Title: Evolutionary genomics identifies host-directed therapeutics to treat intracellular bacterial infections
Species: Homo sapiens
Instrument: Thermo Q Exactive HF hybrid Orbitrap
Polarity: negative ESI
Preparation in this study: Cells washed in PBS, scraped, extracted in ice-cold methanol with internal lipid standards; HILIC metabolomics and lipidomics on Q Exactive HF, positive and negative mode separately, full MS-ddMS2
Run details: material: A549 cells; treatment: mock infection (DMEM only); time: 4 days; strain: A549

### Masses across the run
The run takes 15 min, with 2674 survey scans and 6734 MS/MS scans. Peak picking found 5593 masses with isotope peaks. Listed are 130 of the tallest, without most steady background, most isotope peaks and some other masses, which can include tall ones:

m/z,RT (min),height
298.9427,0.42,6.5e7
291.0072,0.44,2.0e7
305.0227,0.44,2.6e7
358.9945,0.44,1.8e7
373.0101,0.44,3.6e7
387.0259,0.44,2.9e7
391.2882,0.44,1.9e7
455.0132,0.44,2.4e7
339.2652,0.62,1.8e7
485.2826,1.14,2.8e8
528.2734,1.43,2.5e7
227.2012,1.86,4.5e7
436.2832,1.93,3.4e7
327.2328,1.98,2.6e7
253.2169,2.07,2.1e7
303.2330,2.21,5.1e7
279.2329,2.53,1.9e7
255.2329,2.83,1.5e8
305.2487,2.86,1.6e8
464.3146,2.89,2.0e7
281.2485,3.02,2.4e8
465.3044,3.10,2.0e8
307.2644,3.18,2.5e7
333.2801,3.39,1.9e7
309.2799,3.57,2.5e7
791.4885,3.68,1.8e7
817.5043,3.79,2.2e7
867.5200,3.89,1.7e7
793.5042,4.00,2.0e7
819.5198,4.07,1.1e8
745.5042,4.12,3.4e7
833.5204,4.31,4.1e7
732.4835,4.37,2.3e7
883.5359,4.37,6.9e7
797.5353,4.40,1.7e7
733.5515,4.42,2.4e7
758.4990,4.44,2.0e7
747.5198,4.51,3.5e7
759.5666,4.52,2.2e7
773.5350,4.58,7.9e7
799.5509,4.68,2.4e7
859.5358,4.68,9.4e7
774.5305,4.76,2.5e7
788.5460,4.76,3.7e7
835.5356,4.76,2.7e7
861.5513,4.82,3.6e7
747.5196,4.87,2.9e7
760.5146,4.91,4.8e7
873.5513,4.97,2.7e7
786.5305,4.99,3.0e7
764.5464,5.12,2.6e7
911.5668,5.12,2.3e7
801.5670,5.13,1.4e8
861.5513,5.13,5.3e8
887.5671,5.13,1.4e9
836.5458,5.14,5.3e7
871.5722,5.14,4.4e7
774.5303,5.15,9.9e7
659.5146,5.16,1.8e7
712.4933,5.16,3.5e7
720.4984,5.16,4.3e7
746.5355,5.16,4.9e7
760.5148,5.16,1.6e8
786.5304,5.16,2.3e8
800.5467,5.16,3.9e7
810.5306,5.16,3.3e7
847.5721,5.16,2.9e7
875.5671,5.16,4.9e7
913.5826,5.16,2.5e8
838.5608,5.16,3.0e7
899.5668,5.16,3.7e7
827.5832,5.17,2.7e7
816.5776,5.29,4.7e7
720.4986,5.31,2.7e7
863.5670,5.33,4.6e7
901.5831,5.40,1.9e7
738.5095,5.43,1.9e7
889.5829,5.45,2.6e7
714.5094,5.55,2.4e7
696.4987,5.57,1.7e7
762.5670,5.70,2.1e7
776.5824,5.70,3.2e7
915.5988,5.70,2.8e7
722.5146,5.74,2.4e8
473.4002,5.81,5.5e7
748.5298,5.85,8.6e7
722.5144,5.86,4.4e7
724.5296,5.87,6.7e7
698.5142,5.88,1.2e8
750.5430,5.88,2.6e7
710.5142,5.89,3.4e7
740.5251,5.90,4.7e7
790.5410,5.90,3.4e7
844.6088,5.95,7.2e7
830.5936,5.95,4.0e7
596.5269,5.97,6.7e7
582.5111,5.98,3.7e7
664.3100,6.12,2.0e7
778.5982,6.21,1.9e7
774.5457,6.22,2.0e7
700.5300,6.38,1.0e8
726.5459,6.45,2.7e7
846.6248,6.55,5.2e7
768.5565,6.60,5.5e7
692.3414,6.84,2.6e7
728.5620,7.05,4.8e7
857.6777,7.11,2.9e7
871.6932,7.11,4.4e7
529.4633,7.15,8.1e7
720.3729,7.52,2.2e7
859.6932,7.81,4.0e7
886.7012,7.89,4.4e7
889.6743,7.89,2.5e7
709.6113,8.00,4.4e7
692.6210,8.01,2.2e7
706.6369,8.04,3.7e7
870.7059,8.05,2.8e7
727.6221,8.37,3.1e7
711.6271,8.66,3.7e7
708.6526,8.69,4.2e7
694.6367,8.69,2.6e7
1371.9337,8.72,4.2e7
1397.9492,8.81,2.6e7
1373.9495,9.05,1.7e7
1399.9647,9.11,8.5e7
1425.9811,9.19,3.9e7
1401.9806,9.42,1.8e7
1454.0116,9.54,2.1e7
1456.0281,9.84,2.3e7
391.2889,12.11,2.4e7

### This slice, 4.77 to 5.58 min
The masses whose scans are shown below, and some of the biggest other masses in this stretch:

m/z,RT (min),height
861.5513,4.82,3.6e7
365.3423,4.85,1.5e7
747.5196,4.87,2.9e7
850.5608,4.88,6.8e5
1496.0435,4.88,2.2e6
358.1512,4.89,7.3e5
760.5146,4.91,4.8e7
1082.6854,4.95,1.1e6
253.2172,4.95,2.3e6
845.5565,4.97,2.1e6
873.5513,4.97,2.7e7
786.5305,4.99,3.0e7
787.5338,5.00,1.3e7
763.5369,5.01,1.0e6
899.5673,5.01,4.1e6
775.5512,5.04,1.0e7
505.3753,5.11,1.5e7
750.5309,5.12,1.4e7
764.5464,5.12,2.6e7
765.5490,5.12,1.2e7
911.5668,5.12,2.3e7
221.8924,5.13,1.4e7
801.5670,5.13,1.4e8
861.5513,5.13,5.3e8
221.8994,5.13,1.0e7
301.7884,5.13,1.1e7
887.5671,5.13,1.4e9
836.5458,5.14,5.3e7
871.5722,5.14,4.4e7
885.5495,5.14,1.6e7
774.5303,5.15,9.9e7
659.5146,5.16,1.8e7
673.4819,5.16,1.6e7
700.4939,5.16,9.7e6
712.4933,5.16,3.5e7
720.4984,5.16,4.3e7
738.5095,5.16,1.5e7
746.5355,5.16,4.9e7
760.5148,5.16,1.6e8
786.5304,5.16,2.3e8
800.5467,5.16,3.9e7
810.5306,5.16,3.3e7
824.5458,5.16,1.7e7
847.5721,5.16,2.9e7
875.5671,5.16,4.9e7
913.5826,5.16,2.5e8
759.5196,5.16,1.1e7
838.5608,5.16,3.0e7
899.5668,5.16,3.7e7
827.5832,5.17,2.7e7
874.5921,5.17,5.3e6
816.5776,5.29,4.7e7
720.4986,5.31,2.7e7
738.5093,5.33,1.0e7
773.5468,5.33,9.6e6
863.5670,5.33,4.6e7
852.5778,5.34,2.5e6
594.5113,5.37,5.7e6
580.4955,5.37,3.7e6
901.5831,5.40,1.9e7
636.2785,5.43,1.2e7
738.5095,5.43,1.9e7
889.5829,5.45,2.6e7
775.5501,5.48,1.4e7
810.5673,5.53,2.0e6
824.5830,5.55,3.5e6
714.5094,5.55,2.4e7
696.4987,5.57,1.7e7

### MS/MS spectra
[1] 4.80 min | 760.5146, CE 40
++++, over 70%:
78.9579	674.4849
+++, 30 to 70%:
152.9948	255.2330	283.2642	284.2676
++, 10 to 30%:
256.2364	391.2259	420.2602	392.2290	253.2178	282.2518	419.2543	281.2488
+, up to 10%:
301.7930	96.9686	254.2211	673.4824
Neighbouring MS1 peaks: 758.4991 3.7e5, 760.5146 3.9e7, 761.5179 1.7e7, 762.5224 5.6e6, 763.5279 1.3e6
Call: PS 34:1, C40H76NO10P, [M-H]-; phosphatidylserine by its class-specific fragments. Only the total of carbons and double bonds is known.
Annotated peaks: 96.9686 = H2O4P- | 152.9948 = C3H6O5P- | 253.2178 = C16H29O2- | 255.2330 = C16H31O2- | 281.2488 = C18H33O2- | 283.2642 = C18H35O2- | 391.2259 = C19H36O6P- | 673.4824 = C37H70O8P- (C3H5NO2 lost)

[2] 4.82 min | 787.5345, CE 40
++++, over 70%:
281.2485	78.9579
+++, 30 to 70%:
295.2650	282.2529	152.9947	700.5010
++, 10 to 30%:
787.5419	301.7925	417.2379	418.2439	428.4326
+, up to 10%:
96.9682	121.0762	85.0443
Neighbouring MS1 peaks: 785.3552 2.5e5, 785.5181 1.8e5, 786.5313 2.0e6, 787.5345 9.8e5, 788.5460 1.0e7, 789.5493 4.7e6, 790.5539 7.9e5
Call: Ion formula C42H77NO10P-; adduct and structure open. The selected precursor is its M+1 isotope peak.

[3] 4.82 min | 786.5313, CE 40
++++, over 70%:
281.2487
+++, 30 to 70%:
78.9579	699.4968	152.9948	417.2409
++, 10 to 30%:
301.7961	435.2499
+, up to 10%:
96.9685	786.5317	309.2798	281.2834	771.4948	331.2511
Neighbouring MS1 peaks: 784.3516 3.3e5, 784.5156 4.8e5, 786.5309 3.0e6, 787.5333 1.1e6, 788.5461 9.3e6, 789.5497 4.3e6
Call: phosphatidylserine; PS 18:1_18:1; C42H78NO10P; [M-H]-.
Annotated peaks: 152.9948 = C3H6O5P- | 281.2487 = C18H33O2- | 309.2798 = C20H37O2- | 417.2409 = C21H38O6P- | 435.2499 = C21H40O7P- | 699.4968 = C39H72O8P- (C3H5NO2 lost) | 786.5317 = precursor

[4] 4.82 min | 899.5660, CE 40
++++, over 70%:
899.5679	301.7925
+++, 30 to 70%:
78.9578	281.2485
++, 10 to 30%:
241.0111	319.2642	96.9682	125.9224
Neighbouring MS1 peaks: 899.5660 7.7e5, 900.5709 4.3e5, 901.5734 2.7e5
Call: Lipid: PI 18:1_21:3 (C48H85O13P, [M-H]-).
Annotated peaks: 241.0111 = C6H10O8P- | 281.2485 = C18H33O2- | 319.2642 = C21H35O2- | 899.5679 = precursor

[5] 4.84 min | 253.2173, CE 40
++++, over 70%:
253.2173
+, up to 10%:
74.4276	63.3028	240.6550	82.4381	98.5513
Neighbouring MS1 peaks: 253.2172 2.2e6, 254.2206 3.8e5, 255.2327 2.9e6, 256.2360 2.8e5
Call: Ion formula probably C16H29O2-. A better scan would help confirm this.

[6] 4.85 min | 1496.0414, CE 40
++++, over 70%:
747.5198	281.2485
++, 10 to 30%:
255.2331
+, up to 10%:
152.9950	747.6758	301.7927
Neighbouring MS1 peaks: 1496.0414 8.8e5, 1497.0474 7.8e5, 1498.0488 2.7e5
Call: Ion formula C80H153O20P2-; adduct and structure open. Class: Glycerophospholipids. Another ion of the same compound would help confirm this.
Annotated peaks: 152.9950 = C3H6O5P- | 255.2331 = C16H31O2- | 281.2485 = C18H33O2-

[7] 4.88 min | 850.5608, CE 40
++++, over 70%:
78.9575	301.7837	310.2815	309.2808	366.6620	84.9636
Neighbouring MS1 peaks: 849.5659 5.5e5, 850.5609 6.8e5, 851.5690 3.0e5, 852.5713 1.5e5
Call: Ion formula C47H81NO10P-; adduct and structure open. A better scan would help confirm this. Much of the strong signal is not assigned to this ion.

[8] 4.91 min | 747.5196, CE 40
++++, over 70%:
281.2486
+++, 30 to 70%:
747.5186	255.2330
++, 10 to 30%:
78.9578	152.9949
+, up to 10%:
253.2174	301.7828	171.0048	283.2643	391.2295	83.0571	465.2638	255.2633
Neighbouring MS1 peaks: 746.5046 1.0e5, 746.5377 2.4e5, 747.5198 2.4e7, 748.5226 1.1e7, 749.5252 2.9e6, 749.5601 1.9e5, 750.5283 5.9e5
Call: Level 3: PG 16:0_18:1 | C40H77O10P | [M-H]-. Chain lengths come from the fragments; sn-positions and double-bond positions are open.
Annotated peaks: 152.9949 = C3H6O5P- | 253.2174 = C16H29O2- | 255.2330 = C16H31O2- | 281.2486 = C18H33O2- | 747.5186 = precursor

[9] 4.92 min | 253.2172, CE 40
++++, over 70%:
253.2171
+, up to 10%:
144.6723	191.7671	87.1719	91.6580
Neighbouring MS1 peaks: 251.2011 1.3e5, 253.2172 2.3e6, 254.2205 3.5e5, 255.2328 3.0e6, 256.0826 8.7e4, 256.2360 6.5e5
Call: Ion formula probably C16H29O2-. A better scan would help confirm this.

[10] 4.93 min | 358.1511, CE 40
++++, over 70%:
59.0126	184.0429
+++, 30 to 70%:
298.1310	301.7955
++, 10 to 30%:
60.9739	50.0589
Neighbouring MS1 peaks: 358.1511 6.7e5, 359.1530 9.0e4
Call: Ion formula probably C16H24NO8-.

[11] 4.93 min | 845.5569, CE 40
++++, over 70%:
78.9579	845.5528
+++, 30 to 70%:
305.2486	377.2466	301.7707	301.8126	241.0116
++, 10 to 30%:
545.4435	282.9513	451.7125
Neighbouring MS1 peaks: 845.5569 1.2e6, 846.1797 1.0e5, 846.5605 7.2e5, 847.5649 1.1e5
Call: Ion formula probably C45H82O12P-.

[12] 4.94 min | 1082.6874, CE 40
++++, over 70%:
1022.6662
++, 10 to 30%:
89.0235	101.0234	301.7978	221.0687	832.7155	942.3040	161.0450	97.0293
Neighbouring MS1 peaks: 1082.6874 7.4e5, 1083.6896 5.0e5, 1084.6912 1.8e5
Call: Ion formula probably C54H100NO20-.

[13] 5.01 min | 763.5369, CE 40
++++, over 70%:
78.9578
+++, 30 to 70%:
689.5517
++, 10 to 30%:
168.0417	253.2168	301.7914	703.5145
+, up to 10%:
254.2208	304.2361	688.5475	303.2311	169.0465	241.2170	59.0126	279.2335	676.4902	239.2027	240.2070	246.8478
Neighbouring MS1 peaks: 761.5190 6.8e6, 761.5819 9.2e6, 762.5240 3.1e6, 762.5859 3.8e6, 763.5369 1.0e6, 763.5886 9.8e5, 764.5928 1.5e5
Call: Neutral losses: C2H4O2 to 703.5145. No confident formula. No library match.

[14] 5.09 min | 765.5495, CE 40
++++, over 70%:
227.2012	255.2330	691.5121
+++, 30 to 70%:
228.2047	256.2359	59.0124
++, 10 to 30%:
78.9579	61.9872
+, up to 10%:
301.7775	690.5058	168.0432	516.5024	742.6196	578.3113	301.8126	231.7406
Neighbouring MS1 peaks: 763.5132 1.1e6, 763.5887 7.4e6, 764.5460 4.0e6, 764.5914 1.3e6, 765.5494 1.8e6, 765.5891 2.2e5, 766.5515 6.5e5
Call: Ion formula C40H79NO10P-; adduct and structure open. The selected precursor is its M+1 isotope peak.

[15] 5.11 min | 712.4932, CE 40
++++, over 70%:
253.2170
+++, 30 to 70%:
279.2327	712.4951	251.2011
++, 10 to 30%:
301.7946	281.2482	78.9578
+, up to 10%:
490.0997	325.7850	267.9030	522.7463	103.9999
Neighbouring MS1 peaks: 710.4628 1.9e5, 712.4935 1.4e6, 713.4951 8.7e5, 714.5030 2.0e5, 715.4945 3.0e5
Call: Ion C39H71NO8P-, likely [M-H]- of C39H72NO8P; structure open. Class: Glycerophospholipids. A better scan would help confirm this.
Annotated peaks: 251.2011 = C16H27O2- | 253.2170 = C16H29O2- | 279.2327 = C18H31O2- | 281.2482 = C18H33O2- | 712.4951 = precursor

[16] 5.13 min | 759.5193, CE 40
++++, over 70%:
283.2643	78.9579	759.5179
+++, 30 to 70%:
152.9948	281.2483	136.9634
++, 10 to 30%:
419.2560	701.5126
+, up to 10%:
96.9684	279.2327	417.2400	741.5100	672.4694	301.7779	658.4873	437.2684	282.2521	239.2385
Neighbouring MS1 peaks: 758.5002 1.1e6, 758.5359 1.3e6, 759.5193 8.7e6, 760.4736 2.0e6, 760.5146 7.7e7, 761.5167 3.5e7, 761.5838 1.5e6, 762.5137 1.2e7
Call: Ion C41H76O10P-, likely [M-H]- of C41H77O10P; structure open. Class: Glycerophospholipids.
Annotated peaks: 152.9948 = C3H6O5P- | 279.2327 = C18H31O2- | 281.2483 = C18H33O2- | 283.2643 = C18H35O2- | 417.2400 = C21H38O6P- | 419.2560 = C21H40O6P- | 701.5126 = C39H74O8P- (C2H2O2 lost) | 759.5179 = precursor

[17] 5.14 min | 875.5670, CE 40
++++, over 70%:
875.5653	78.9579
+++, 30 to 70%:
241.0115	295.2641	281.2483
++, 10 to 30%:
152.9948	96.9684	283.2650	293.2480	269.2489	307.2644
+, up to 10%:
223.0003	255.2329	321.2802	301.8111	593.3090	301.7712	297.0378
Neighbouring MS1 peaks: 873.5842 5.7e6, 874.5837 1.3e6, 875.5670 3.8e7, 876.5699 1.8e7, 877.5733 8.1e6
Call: Level 3: PI 37:2 | C46H85O13P | [M-H]-. Only the total of carbons and double bonds is known.
Annotated peaks: 152.9948 = C3H6O5P- | 223.0003 = C6H8O7P- | 241.0115 = C6H10O8P- | 255.2329 = C16H31O2- | 269.2489 = C17H33O2- | 281.2483 = C18H33O2- | 293.2480 = C19H33O2- | 295.2641 = C19H35O2- | 307.2644 = C20H35O2- | 321.2802 = C21H37O2- | 875.5653 = precursor

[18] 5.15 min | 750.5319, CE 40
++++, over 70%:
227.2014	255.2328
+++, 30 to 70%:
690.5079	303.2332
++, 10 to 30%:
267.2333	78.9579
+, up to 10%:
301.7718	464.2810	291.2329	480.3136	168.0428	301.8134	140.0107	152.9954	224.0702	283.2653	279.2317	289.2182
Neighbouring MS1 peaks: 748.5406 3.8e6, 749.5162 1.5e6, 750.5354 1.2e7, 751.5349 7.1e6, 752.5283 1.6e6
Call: phosphatidylcholine; PC 14:0_16:0; C38H76NO8P; [M+HCOO]-.
Annotated peaks: 227.2014 = C14H27O2- | 255.2328 = C16H31O2- | 267.2333 = C17H31O2- | 291.2329 = C19H31O2- | 303.2332 = C20H31O2- | 690.5079 = C37H73NO8P- (C2H4O2 lost)

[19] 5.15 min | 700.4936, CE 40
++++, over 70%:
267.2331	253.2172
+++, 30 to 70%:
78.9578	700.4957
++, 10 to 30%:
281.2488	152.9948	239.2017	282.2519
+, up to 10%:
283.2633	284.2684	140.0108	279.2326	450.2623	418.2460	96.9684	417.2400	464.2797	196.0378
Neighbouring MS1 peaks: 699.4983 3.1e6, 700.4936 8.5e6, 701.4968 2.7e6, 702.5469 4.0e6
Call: Level 3: PE 16:1_17:1 | C38H72NO8P | [M-H]-.
Annotated peaks: 140.0108 = C2H7NO4P- | 152.9948 = C3H6O5P- | 239.2017 = C15H27O2- | 253.2172 = C16H29O2- | 267.2331 = C17H31O2- | 279.2326 = C18H31O2- | 281.2488 = C18H33O2- | 283.2633 = C18H35O2- | 450.2623 = C21H41NO7P- | 700.4957 = precursor

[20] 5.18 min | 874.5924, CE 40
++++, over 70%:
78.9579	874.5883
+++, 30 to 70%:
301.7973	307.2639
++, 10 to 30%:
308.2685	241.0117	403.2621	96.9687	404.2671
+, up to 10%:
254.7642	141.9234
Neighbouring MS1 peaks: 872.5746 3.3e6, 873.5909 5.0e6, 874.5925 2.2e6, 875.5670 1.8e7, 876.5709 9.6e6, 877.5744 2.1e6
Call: Ion formula probably C47H86O12P-. The selected precursor is its M+1 isotope peak.

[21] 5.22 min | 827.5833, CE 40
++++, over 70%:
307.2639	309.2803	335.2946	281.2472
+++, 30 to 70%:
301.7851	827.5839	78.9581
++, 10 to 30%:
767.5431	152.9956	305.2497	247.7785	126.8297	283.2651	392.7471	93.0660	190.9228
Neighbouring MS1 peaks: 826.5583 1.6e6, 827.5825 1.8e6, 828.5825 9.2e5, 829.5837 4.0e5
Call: Lipid: PG 40:3 (C46H85O10P, [M-H]-). Only the total of carbons and double bonds is known.
Annotated peaks: 78.9581 = O3P- | 152.9956 = C3H6O5P- | 307.2639 = C20H35O2- | 309.2803 = C20H37O2- | 335.2946 = C22H39O2- | 827.5839 = precursor

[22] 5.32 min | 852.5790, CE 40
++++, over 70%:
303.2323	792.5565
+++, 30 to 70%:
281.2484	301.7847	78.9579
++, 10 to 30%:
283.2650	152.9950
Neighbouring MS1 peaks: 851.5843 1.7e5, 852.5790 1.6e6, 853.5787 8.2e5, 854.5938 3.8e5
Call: The fragments point to phosphatidylcholine: PC 18:1_20:4, C46H82NO8P, [M+HCOO]-. Chain lengths come from the fragments; sn-positions and double-bond positions are open.
Annotated peaks: 152.9950 = C3H6O5P- | 281.2484 = C18H33O2- | 303.2323 = C20H31O2-

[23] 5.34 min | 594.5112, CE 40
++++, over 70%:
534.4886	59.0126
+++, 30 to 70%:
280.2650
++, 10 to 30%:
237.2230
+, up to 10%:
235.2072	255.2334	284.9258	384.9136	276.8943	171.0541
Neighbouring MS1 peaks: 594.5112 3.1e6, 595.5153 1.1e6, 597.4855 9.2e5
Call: Ion formula C36H68NO5-; adduct and structure open.
Annotated peaks: 235.2072 = C16H27O- | 237.2230 = C16H29O- | 255.2334 = C16H31O2- | 280.2650 = C18H34NO- | 534.4886 = C34H64NO3- (C2H4O2 lost)

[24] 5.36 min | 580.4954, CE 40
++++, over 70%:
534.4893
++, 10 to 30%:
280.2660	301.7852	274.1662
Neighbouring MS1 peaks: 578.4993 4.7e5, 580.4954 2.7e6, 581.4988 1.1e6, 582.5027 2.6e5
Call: Ion formula C35H66NO5-; adduct and structure open.
Annotated peaks: 274.1662 = C13H24NO5- | 534.4893 = C34H64NO3- (CH2O2 lost)

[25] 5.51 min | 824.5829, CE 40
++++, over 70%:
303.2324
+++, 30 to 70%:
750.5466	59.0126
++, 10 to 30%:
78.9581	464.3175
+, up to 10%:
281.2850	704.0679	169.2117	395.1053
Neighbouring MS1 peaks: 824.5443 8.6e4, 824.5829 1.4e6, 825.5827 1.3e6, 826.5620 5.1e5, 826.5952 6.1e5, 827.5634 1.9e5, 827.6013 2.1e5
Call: A weak lead: PC O-36:5, C44H80NO7P, [M+CH3COO]-.
Annotated peaks: 78.9581 = O3P- | 281.2850 = C19H37O- | 303.2324 = C20H31O2-

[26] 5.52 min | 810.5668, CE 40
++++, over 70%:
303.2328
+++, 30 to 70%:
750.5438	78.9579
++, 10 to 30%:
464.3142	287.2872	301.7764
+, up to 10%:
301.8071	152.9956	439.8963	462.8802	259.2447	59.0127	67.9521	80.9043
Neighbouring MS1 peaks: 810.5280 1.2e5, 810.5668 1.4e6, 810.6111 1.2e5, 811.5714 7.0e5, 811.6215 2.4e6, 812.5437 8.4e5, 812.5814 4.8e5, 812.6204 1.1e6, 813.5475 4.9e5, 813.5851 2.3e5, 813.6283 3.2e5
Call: Elutes with scan 25, and together they fit one molecule, C44H80NO7P, as [M+CH3COO]- there and [M+HCOO]- here. The ion is then C45H81NO9P-.
Annotated peaks: 152.9956 = C3H6O5P- | 303.2328 = C20H31O2- | 464.3142 = C23H47NO6P- | 750.5438 = C43H77NO7P- (C2H4O2 lost)

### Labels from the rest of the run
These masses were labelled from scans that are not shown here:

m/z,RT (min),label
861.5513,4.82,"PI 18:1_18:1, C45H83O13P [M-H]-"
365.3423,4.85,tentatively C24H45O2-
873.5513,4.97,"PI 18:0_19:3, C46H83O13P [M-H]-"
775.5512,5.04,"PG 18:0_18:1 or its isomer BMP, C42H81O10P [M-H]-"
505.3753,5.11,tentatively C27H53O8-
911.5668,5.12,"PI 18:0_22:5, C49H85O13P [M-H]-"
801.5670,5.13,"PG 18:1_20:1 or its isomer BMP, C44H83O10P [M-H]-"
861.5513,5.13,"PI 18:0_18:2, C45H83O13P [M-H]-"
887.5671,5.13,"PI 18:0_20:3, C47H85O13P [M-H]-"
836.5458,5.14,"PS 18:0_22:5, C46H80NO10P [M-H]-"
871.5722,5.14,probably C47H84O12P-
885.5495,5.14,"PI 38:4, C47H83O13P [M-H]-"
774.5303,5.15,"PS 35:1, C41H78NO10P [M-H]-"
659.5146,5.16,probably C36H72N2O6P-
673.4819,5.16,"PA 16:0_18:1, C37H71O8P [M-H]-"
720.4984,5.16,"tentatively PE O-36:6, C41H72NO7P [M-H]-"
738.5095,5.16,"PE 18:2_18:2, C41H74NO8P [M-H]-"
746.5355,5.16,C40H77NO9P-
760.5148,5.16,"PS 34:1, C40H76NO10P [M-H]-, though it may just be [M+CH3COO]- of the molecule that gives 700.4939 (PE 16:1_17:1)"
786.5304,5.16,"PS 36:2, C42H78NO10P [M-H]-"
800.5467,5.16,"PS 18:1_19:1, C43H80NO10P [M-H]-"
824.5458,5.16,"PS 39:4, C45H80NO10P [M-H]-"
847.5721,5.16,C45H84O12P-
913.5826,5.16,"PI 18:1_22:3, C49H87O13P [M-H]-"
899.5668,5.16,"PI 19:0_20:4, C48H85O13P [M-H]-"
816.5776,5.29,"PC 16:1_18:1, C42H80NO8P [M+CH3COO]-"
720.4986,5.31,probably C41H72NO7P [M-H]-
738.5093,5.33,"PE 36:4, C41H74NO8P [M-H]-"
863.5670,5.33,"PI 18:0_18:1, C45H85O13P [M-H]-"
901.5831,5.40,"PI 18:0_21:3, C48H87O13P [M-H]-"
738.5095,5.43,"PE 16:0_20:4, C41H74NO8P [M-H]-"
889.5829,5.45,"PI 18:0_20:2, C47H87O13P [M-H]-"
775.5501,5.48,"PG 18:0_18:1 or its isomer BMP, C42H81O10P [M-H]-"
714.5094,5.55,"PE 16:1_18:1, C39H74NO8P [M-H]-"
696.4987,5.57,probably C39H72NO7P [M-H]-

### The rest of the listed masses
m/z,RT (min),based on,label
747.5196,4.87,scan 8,"PG 16:0_18:1 or its isomer BMP, C40H77O10P [M-H]-"
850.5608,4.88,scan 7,probably C47H81NO10P- (the spectrum may be mixed)
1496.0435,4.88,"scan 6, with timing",probably [2M-H]- of the molecule that gives 747.5196 (PG 16:0_18:1 or its isomer BMP)
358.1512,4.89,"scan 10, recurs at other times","tentatively C16H24NO8- (perhaps background, or a peak's tail)"
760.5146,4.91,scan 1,"PS 34:1, C40H76NO10P [M-H]-"
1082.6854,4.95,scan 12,tentatively C54H100NO20-
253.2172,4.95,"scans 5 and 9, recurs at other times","tentatively C16H29O2- (perhaps background, or a peak's tail)"
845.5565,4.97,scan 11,tentatively C45H82O12P-
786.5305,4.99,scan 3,"PS 18:1_18:1, C42H78NO10P [M-H]-"
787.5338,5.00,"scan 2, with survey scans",probably an isotope peak of 786.5305
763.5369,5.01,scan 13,unknown
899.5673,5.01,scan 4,"PI 18:1_21:3, C48H85O13P [M-H]-"
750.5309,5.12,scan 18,"PC 14:0_16:0, C38H76NO8P [M+HCOO]-"
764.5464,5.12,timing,probably [M+CH3COO]- of the molecule that gives 750.5309 (PC 14:0_16:0)
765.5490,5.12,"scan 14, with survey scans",probably an isotope peak of 764.5464
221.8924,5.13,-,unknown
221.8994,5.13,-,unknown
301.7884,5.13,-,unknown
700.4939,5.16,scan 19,"PE 16:1_17:1, C38H72NO8P [M-H]-"
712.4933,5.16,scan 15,probably C39H72NO8P [M-H]-
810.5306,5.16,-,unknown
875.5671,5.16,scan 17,"PI 37:2, C46H85O13P [M-H]-"
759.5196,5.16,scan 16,probably C41H77O10P [M-H]-
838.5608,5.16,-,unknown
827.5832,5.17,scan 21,"PG 40:3 or its isomer BMP, C46H85O10P [M-H]-"
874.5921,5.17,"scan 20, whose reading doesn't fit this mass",unknown
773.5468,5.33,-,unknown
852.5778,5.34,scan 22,"PC 18:1_20:4, C46H82NO8P [M+HCOO]-"
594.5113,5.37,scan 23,C36H68NO5-
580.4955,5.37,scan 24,C35H66NO5-
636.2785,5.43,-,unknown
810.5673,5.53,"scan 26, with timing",probably [M+HCOO]- of the molecule that gives 824.5830 (tentatively PC O-36:5)
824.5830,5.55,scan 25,"tentatively PC O-36:5, C44H80NO7P [M+CH3COO]-"

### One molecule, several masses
- At 4.87 min, 2 masses probably come from one molecule, PG 16:0_18:1 or its isomer BMP (C40H77O10P): 747.5196 [M-H]- and 1496.0435 [2M-H]-.
- At 5.12 min, 2 masses probably come from one molecule, PC 14:0_16:0 (C38H76NO8P): 750.5309 [M+HCOO]- and 764.5464 [M+CH3COO]-.
- At 5.55 min, 2 masses probably come from one molecule, tentatively PC O-36:5 (C44H80NO7P): 824.5830 [M+CH3COO]- and 810.5673 [M+HCOO]-.